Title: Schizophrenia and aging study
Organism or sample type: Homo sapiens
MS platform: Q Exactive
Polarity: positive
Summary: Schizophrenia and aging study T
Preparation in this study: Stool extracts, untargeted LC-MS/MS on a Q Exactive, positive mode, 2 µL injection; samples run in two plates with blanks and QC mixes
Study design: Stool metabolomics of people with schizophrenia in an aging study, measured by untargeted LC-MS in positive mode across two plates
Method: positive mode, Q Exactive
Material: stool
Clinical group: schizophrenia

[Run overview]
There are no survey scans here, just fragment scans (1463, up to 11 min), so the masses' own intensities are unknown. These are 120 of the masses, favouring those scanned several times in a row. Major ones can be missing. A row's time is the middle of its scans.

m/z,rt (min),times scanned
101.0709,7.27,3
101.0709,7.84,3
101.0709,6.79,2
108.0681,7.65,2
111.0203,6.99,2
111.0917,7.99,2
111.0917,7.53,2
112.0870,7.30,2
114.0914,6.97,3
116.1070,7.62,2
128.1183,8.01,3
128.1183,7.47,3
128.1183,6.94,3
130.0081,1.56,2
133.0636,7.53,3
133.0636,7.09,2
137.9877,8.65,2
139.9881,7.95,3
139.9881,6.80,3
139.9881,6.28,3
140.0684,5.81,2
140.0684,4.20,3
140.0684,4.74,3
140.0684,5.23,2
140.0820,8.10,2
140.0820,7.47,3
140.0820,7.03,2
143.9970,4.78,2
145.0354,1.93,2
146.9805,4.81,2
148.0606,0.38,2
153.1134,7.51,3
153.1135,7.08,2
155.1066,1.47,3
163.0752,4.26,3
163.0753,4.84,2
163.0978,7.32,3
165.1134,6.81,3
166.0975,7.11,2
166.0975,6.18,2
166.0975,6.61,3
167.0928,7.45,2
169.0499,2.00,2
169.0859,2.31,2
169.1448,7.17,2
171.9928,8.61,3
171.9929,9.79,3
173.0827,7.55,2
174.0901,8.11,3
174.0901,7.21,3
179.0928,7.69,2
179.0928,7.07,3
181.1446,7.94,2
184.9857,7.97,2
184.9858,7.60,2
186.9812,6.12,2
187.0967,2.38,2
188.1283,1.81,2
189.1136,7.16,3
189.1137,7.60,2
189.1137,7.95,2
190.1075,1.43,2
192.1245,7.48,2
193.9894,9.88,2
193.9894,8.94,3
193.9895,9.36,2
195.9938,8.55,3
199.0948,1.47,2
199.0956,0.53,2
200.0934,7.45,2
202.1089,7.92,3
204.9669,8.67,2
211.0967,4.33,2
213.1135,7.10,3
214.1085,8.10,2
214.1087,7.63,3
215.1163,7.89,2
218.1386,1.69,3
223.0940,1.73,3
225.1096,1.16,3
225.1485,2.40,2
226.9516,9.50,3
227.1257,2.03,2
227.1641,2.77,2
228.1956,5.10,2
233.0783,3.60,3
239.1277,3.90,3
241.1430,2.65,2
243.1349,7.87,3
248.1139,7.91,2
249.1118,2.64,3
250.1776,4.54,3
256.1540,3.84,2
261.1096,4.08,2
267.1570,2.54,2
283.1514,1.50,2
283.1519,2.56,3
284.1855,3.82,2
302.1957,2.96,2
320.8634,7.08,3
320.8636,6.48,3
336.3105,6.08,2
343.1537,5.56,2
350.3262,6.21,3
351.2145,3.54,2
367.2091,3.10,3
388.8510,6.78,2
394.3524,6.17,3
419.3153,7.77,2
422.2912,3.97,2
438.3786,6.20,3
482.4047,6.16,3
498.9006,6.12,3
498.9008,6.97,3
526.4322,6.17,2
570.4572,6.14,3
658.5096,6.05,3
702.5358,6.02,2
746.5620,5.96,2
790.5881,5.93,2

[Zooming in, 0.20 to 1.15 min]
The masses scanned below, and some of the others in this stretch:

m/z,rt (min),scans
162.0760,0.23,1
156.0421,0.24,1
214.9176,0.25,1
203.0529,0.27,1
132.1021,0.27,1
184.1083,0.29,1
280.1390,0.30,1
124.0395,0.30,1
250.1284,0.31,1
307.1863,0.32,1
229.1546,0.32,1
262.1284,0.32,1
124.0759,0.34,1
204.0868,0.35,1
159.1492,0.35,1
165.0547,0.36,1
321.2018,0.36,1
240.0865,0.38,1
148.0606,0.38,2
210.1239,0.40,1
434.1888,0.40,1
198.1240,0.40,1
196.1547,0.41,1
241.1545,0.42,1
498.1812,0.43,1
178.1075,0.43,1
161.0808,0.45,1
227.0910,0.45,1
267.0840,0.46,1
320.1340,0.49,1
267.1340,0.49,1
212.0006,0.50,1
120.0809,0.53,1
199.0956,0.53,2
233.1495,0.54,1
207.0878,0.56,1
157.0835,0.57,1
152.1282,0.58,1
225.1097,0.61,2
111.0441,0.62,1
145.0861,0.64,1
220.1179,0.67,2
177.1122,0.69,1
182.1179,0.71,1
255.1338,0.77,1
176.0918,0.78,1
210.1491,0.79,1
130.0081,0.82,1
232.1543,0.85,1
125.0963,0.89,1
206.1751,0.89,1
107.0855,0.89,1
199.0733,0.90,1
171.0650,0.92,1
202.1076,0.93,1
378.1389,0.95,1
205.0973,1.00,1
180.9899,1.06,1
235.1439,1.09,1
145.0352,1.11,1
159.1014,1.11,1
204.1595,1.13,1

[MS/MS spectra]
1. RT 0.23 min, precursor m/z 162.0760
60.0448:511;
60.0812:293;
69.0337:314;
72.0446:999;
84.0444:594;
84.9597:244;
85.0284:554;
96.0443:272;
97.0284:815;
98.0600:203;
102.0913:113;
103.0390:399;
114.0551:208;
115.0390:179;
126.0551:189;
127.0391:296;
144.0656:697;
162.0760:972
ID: Ion formula C6H12NO4+; adduct and structure open. (p = 1.00).
Assigned peaks:
60.0448 C2H6NO+
60.0812 C3H10N+
69.0337 C4H5O+
72.0446 C3H6NO+
84.0444 C4H6NO+
85.0284 C4H5O2+
96.0443 C5H6NO+
97.0284 C5H5O2+
98.0600 C5H8NO+
103.0390 C4H7O3+
114.0551 C5H8NO2+
115.0390 C5H7O3+
126.0551 C6H8NO2+
127.0391 C6H7O3+
144.0656 C6H10NO3+
162.0760 C6H12NO4+ (precursor)

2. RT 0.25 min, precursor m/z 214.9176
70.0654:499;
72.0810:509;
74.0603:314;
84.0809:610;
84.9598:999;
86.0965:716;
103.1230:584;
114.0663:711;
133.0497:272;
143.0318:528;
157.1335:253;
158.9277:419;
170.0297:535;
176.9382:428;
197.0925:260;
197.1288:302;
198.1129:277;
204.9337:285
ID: Not annotated.

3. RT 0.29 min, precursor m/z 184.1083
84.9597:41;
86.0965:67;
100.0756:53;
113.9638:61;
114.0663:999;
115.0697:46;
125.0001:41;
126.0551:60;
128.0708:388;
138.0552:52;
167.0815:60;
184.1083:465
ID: Ion formula C8H14N3O2+; adduct and structure open. (p = 0.95).
Assigned peaks:
86.0965 C5H12N+
100.0756 C5H10NO+
114.0663 C4H8N3O+
126.0551 C6H8NO2+
128.0708 C6H10NO2+
138.0552 C7H8NO2+
167.0815 C8H11N2O2+
184.1083 C8H14N3O2+ (precursor)

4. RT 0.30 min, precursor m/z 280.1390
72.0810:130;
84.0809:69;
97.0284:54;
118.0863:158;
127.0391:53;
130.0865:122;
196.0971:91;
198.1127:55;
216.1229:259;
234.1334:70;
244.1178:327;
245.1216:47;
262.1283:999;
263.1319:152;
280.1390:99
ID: Ion C11H22NO7+, likely [M+H]+ of C11H21NO7; structure open. (p = 0.99).
Assigned peaks:
72.0810 C4H10N+
84.0809 C5H10N+
97.0284 C5H5O2+
118.0863 C5H12NO2+
127.0391 C6H7O3+
130.0865 C6H12NO2+
196.0971 C10H14NO3+
198.1127 C10H16NO3+
216.1229 C10H18NO4+
234.1334 C10H20NO5+
244.1178 C11H18NO5+
262.1283 C11H20NO6+
280.1390 C11H22NO7+ (precursor)
Ranked candidates for C11H21NO7 [M+H]+:
N-(1-Deoxy-1-fructosyl)valine, CC(C)C(NCC1(O)OC(CO)C(O)C1O)C(=O)O, p=16%
CC(C)C(NCC(=O)C(O)C(O)C(O)CO)C(=O)O, p=8%
N-(1-deoxy-fructopyranos-1-yl)-valine betaine, CC(C)C(NCC1(O)OCC(O)C(O)C1O)C(=O)O, p=7%
something else, p=69%

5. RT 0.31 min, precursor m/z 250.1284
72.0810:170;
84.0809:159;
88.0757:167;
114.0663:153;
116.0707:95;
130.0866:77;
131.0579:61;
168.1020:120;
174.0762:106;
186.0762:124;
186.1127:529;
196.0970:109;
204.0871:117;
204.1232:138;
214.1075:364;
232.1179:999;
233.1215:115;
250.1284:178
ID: Ion C10H20NO6+, likely [M+H]+ of C10H19NO6; structure open. (p = 0.95).
Assigned peaks:
72.0810 C4H10N+
84.0809 C5H10N+
88.0757 C4H10NO+
116.0707 C5H10NO2+
130.0866 C6H12NO2+
168.1020 C9H14NO2+
174.0762 C7H12NO4+
186.0762 C8H12NO4+
186.1127 C9H16NO3+
196.0970 C10H14NO3+
204.0871 C8H14NO5+
204.1232 C9H18NO4+
214.1075 C10H16NO4+
232.1179 C10H18NO5+
250.1284 C10H20NO6+ (precursor)
Ranked candidates for C10H19NO6 [M+H]+:
CC(C)C(NCC1(O)OCC(O)C1O)C(=O)O (in silico), p=14%
CC(C)C(NCC(=O)C(O)C(O)CO)C(=O)O, p=13%
O=C(O)CCCCNCC1(O)OCC(O)C1O, p=4%
something else, p=69%

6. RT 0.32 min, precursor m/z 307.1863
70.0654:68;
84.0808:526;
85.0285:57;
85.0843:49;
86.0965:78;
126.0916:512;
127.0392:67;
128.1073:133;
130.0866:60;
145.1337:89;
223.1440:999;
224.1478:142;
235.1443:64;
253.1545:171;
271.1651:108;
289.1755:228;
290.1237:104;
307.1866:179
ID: Ion C13H27N2O6+, likely [M+H]+ of C13H26N2O6; structure open. (p = 0.96).
Assigned peaks:
70.0654 C4H8N+
84.0808 C5H10N+
85.0285 C4H5O2+
86.0965 C5H12N+
126.0916 C7H12NO+
127.0392 C6H7O3+
128.1073 C7H14NO+
130.0866 C6H12NO2+
145.1337 C7H17N2O+
223.1440 C12H19N2O2+
235.1443 C13H19N2O2+
253.1545 C13H21N2O3+
271.1651 C13H23N2O4+
289.1755 C13H25N2O5+
307.1866 C13H27N2O6+ (precursor)
Ranked candidates for C13H26N2O6 [M+H]+:
CC(=O)NCCCCCNCC(=O)C(O)C(O)C(O)CO (in silico), p=18%
CC(=O)NCCCCCNCC1(O)OC(CO)C(O)C1O (in silico), p=3%
something else, p=79%

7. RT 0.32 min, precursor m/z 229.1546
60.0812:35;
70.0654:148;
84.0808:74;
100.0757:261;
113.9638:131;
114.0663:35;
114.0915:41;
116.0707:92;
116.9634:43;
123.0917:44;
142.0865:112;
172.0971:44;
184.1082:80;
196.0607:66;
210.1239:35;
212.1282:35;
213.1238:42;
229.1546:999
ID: Ion formula C11H21N2O3+; adduct and structure open. (p = 0.97).
Assigned peaks:
60.0812 C3H10N+
70.0654 C4H8N+
84.0808 C5H10N+
100.0757 C5H10NO+
114.0915 C6H12NO+
116.0707 C5H10NO2+
123.0917 C7H11N2+
142.0865 C7H12NO2+
172.0971 C8H14NO3+
212.1282 C11H18NO3+
213.1238 C10H17N2O3+
229.1546 C11H21N2O3+ (precursor)

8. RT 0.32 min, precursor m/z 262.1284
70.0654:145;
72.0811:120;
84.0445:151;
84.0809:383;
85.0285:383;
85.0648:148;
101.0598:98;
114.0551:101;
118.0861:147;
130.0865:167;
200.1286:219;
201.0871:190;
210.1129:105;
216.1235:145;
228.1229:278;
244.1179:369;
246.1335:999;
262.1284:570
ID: Elutes with scan 4, and the two masses fit one molecule, C11H21NO7, as [M+H]+ there and [M+H-H2O]+ here. That would make the ion C11H20NO6+.
Assigned peaks:
70.0654 C4H8N+
72.0811 C4H10N+
84.0445 C4H6NO+
84.0809 C5H10N+
85.0285 C4H5O2+
85.0648 C5H9O+
101.0598 C5H9O2+
114.0551 C5H8NO2+
118.0861 C5H12NO2+
130.0865 C6H12NO2+
200.1286 C10H18NO3+
216.1235 C10H18NO4+
244.1179 C11H18NO5+
262.1284 C11H20NO6+ (precursor)

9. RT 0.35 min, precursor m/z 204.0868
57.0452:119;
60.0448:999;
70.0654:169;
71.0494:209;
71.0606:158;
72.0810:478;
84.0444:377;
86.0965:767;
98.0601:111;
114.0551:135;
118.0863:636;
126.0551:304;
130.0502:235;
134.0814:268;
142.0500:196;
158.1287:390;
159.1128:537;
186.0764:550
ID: Ion formula C8H14NO5+; adduct and structure open. (p = 1.00).
Assigned peaks:
60.0448 C2H6NO+
70.0654 C4H8N+
71.0494 C4H7O+
72.0810 C4H10N+
84.0444 C4H6NO+
86.0965 C5H12N+
98.0601 C5H8NO+
114.0551 C5H8NO2+
118.0863 C5H12NO2+
126.0551 C6H8NO2+
130.0502 C5H8NO3+
134.0814 C5H12NO3+
142.0500 C6H8NO3+
186.0764 C8H12NO4+

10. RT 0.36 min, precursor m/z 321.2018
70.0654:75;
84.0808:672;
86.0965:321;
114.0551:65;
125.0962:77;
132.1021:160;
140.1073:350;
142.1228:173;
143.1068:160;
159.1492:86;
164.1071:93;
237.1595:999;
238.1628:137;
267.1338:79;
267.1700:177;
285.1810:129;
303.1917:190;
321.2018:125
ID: Ion C14H29N2O6+, likely [M+H]+ of C14H28N2O6; structure open. (p = 0.95).
Assigned peaks:
70.0654 C4H8N+
84.0808 C5H10N+
86.0965 C5H12N+
114.0551 C5H8NO2+
125.0962 C8H13O+
132.1021 C6H14NO2+
140.1073 C8H14NO+
142.1228 C8H16NO+
143.1068 C8H15O2+
159.1492 C8H19N2O+
164.1071 C10H14NO+
237.1595 C13H21N2O2+
267.1700 C14H23N2O3+
285.1810 C14H25N2O4+
303.1917 C14H27N2O5+
321.2018 C14H29N2O6+ (precursor)
Ranked candidates for C14H28N2O6 [M+H]+:
CCC(=O)NCCCCCNCC(=O)C(O)C(O)C(O)CO (in silico), p=20%
something else, p=80%

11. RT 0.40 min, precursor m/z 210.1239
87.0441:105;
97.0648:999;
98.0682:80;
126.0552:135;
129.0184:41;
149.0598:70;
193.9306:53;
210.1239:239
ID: Ion C10H16N3O2+, likely [M+H]+ of C10H15N3O2; structure open. (p = 0.72).
Assigned peaks:
87.0441 C4H7O2+
97.0648 C6H9O+
126.0552 C6H8NO2+
149.0598 C9H9O2+
210.1239 C10H16N3O2+ (precursor)

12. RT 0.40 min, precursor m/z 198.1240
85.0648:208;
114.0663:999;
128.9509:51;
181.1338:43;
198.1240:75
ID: Formula candidates: C9H16N3O2+ 0.69. Assuming C9H16N3O2+: assigned ions: 114.0663 C4H8N3O+, 85.0648 C5H9O+.

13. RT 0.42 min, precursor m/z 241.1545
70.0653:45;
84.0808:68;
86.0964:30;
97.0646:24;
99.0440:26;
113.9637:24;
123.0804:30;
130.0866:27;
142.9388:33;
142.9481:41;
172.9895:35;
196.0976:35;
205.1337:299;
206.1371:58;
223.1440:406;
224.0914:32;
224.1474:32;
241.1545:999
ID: Ion C12H21N2O3+, likely [M+H]+ of C12H20N2O3; structure open. (p = 0.71).
Assigned peaks:
70.0653 C4H8N+
84.0808 C5H10N+
86.0964 C5H12N+
97.0646 C6H9O+
99.0440 C5H7O2+
123.0804 C8H11O+
130.0866 C6H12NO2+
196.0976 C10H14NO3+
205.1337 C12H17N2O+
223.1440 C12H19N2O2+
241.1545 C12H21N2O3+ (precursor)

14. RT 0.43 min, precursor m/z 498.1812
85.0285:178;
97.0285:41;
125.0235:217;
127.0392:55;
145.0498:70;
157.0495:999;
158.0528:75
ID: Ion C19H32NO14+, likely [M+NH4]+ of C19H28O14; structure open. (p = 0.99).
Assigned peaks:
85.0285 C4H5O2+
97.0285 C5H5O2+
125.0235 C6H5O3+
127.0392 C6H7O3+
145.0498 C6H9O4+
157.0495 C7H9O4+
Ranked candidates for C19H28O14 [M+NH4]+:
COc1cc(OC2OC(COC3OC(CO)C(O)C(O)C3O)C(O)C(O)C2O)cc(O)c1O (in silico), p=9%
COc1c(O)cc(OC2OC(COC3OC(CO)C(O)C(O)C3O)C(O)C(O)C2O)cc1O (in silico), p=4%
something else, p=87%

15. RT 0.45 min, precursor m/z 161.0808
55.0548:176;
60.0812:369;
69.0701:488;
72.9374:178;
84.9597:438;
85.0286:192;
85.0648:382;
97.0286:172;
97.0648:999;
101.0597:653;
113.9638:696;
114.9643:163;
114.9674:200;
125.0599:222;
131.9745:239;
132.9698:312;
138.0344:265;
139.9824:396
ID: Ion C7H13O4+, likely [M+H]+ of C7H12O4; structure open.

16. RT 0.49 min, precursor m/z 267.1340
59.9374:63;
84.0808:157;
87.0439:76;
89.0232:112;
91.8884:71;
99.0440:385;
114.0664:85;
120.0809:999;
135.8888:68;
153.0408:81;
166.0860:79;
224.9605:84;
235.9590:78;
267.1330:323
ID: Ion C13H19N2O4+, likely [M+H]+ of C13H18N2O4; structure open. A better scan would help confirm this. (p = 0.70).
Assigned peaks:
84.0808 C5H10N+
87.0439 C4H7O2+
89.0232 C3H5O3+
99.0440 C5H7O2+
120.0809 C8H10N+
166.0860 C9H12NO2+
267.1330 C13H19N2O4+ (precursor)

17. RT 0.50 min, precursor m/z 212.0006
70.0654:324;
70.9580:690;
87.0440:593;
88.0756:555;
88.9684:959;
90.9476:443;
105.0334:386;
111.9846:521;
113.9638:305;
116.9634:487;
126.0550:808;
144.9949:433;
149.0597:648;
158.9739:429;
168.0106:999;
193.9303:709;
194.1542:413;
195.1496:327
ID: Neutral losses: CO2 to 168.0106.

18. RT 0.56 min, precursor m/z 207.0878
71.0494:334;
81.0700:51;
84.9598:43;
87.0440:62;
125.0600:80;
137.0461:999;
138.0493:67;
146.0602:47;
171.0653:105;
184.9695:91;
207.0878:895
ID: Ion C9H11N4O2+, likely [M+H]+ of C9H10N4O2; structure open. (p = 0.91).
Assigned peaks:
71.0494 C4H7O+
81.0700 C6H9+
87.0440 C4H7O2+
125.0600 C7H9O2+
137.0461 C5H5N4O+
207.0878 C9H11N4O2+ (precursor)
Ranked candidates for C9H10N4O2 [M+H]+:
CC(=O)CCn1cnc2c(=O)[nH]cnc21 (in silico), p=13%
CC(=O)CCn1cnc2nc[nH]c(=O)c21 (in silico), p=7%
9-(oxolan-2-yl)-1H-purin-6-one, O=c1[nH]cnc2c1ncn2C1CCCO1, p=4%
something else, p=76%

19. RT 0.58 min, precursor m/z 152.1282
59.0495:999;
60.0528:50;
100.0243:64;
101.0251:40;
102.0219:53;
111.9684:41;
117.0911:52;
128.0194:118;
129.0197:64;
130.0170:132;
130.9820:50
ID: Ion C6H18NO3+, likely [M+NH4]+ of C6H14O3; structure open. (p = 0.95).
Assigned peaks:
59.0495 C3H7O+
117.0911 C6H13O2+
Ranked candidates for C6H14O3 [M+NH4]+:
poly(propylene glycol) macromolecule, CC(O)COC(C)CO, p=11%
1,1'-oxydi-2-propanol, CC(O)COCC(C)O, p=7%
something else, p=82%

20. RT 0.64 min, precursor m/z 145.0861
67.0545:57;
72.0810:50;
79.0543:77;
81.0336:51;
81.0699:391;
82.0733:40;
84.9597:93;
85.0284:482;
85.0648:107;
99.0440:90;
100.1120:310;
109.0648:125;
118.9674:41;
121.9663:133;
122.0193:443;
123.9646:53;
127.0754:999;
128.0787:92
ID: Ion C7H13O3+, likely [M+H]+ of C7H12O3; structure open. (p = 0.94).
Assigned peaks:
67.0545 C5H7+
79.0543 C6H7+
81.0336 C5H5O+
81.0699 C6H9+
85.0284 C4H5O2+
85.0648 C5H9O+
99.0440 C5H7O2+
109.0648 C7H9O+
127.0754 C7H11O2+

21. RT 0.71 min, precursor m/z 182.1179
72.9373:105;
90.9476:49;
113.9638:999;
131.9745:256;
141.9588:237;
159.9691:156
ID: Ion formula C10H16NO2+; adduct and structure open. May be an in-source fragment. Much of the strong signal is not assigned to this ion.

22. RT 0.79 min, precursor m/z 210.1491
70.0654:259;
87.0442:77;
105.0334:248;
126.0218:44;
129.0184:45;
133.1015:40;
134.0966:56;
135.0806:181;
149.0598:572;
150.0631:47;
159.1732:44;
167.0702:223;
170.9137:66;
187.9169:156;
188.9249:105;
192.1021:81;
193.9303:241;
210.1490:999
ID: Tentative composition C12H20NO2+.

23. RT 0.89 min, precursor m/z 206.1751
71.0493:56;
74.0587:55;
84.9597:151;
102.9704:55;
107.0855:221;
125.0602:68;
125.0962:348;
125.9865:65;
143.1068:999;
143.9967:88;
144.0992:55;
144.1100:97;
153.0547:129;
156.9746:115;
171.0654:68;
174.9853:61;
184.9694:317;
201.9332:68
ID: Ion C10H24NO3+, likely [M+NH4]+ of C10H20O3; structure open. (p = 0.93).
Assigned peaks:
71.0493 C4H7O+
107.0855 C8H11+
125.0962 C8H13O+
143.1068 C8H15O2+

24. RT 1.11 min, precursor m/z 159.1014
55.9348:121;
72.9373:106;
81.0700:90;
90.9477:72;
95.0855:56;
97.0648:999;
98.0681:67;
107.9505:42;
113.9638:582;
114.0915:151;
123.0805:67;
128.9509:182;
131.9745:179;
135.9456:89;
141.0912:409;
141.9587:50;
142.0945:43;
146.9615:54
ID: Ion C8H15O3+, likely [M+H]+ of C8H14O3; structure open. (p = 0.96).
Assigned peaks:
81.0700 C6H9+
95.0855 C7H11+
97.0648 C6H9O+
123.0805 C8H11O+
141.0912 C8H13O2+

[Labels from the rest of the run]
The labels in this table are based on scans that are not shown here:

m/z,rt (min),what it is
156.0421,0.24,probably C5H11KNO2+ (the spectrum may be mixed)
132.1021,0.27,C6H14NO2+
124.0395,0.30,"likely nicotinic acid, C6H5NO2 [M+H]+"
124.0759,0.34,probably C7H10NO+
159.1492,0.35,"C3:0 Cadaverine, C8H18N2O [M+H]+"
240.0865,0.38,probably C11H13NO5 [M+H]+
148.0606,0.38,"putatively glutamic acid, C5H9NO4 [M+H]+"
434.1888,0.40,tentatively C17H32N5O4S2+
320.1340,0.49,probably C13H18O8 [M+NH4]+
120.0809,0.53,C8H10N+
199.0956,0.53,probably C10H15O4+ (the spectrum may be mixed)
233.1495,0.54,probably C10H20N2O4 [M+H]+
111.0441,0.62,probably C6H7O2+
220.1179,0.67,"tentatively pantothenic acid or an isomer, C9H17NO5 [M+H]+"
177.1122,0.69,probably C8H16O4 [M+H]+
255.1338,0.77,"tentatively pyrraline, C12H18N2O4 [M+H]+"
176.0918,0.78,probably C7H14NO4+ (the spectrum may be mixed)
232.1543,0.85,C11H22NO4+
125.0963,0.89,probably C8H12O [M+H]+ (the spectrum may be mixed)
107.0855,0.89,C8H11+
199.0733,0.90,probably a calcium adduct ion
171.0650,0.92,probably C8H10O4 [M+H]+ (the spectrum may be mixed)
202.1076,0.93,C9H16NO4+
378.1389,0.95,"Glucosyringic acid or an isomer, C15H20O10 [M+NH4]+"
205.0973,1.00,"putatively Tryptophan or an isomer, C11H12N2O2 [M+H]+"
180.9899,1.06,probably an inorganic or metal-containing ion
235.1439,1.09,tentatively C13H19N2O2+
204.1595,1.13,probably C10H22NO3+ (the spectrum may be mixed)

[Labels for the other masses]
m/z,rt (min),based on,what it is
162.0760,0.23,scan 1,C6H12NO4+
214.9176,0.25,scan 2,unassigned
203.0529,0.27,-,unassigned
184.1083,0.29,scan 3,C8H14N3O2+
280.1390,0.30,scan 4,probably C11H21NO7 [M+H]+
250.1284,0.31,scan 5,probably C10H19NO6 [M+H]+
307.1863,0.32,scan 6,probably C13H26N2O6 [M+H]+
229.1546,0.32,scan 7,C11H21N2O3+
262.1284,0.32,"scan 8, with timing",probably [M+H-H2O]+ of the molecule that gives 280.1390 (C11H21NO7)
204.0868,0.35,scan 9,C8H14NO5+
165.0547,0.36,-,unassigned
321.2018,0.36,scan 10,probably C14H28N2O6 [M+H]+
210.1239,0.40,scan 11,probably C10H15N3O2 [M+H]+
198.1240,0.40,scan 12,unassigned
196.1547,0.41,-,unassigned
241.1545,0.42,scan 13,probably C12H20N2O3 [M+H]+
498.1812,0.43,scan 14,probably C19H28O14 [M+NH4]+
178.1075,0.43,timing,probably [M+NH4]+ of the molecule that gives 161.0808 (C7H12O4)
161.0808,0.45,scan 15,probably C7H12O4 [M+H]+
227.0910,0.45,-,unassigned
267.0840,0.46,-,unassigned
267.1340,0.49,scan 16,probably C13H18N2O4 [M+H]+
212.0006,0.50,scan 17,unassigned
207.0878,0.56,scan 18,probably C9H10N4O2 [M+H]+
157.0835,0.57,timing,probably [M+Na]+ of the molecule that gives 152.1282 (C6H14O3)
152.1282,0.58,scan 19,probably C6H14O3 [M+NH4]+
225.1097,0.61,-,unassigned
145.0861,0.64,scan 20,probably C7H12O3 [M+H]+
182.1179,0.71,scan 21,probably C10H16NO2+ (the spectrum may be mixed)
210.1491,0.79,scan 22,tentatively C12H20NO2+
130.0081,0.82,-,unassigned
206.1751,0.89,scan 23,probably C10H20O3 [M+NH4]+
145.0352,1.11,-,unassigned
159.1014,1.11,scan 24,probably C8H14O3 [M+H]+

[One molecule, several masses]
- At 0.30 min, 2 masses probably come from one molecule, C11H21NO7: 280.1390 [M+H]+ and 262.1284 [M+H-H2O]+.
- At 0.45 min, 2 masses probably come from one molecule, C7H12O4: 161.0808 [M+H]+ and 178.1075 [M+NH4]+.
- At 0.58 min, 2 masses probably come from one molecule, C6H14O3: 152.1282 [M+NH4]+ and 157.0835 [M+Na]+.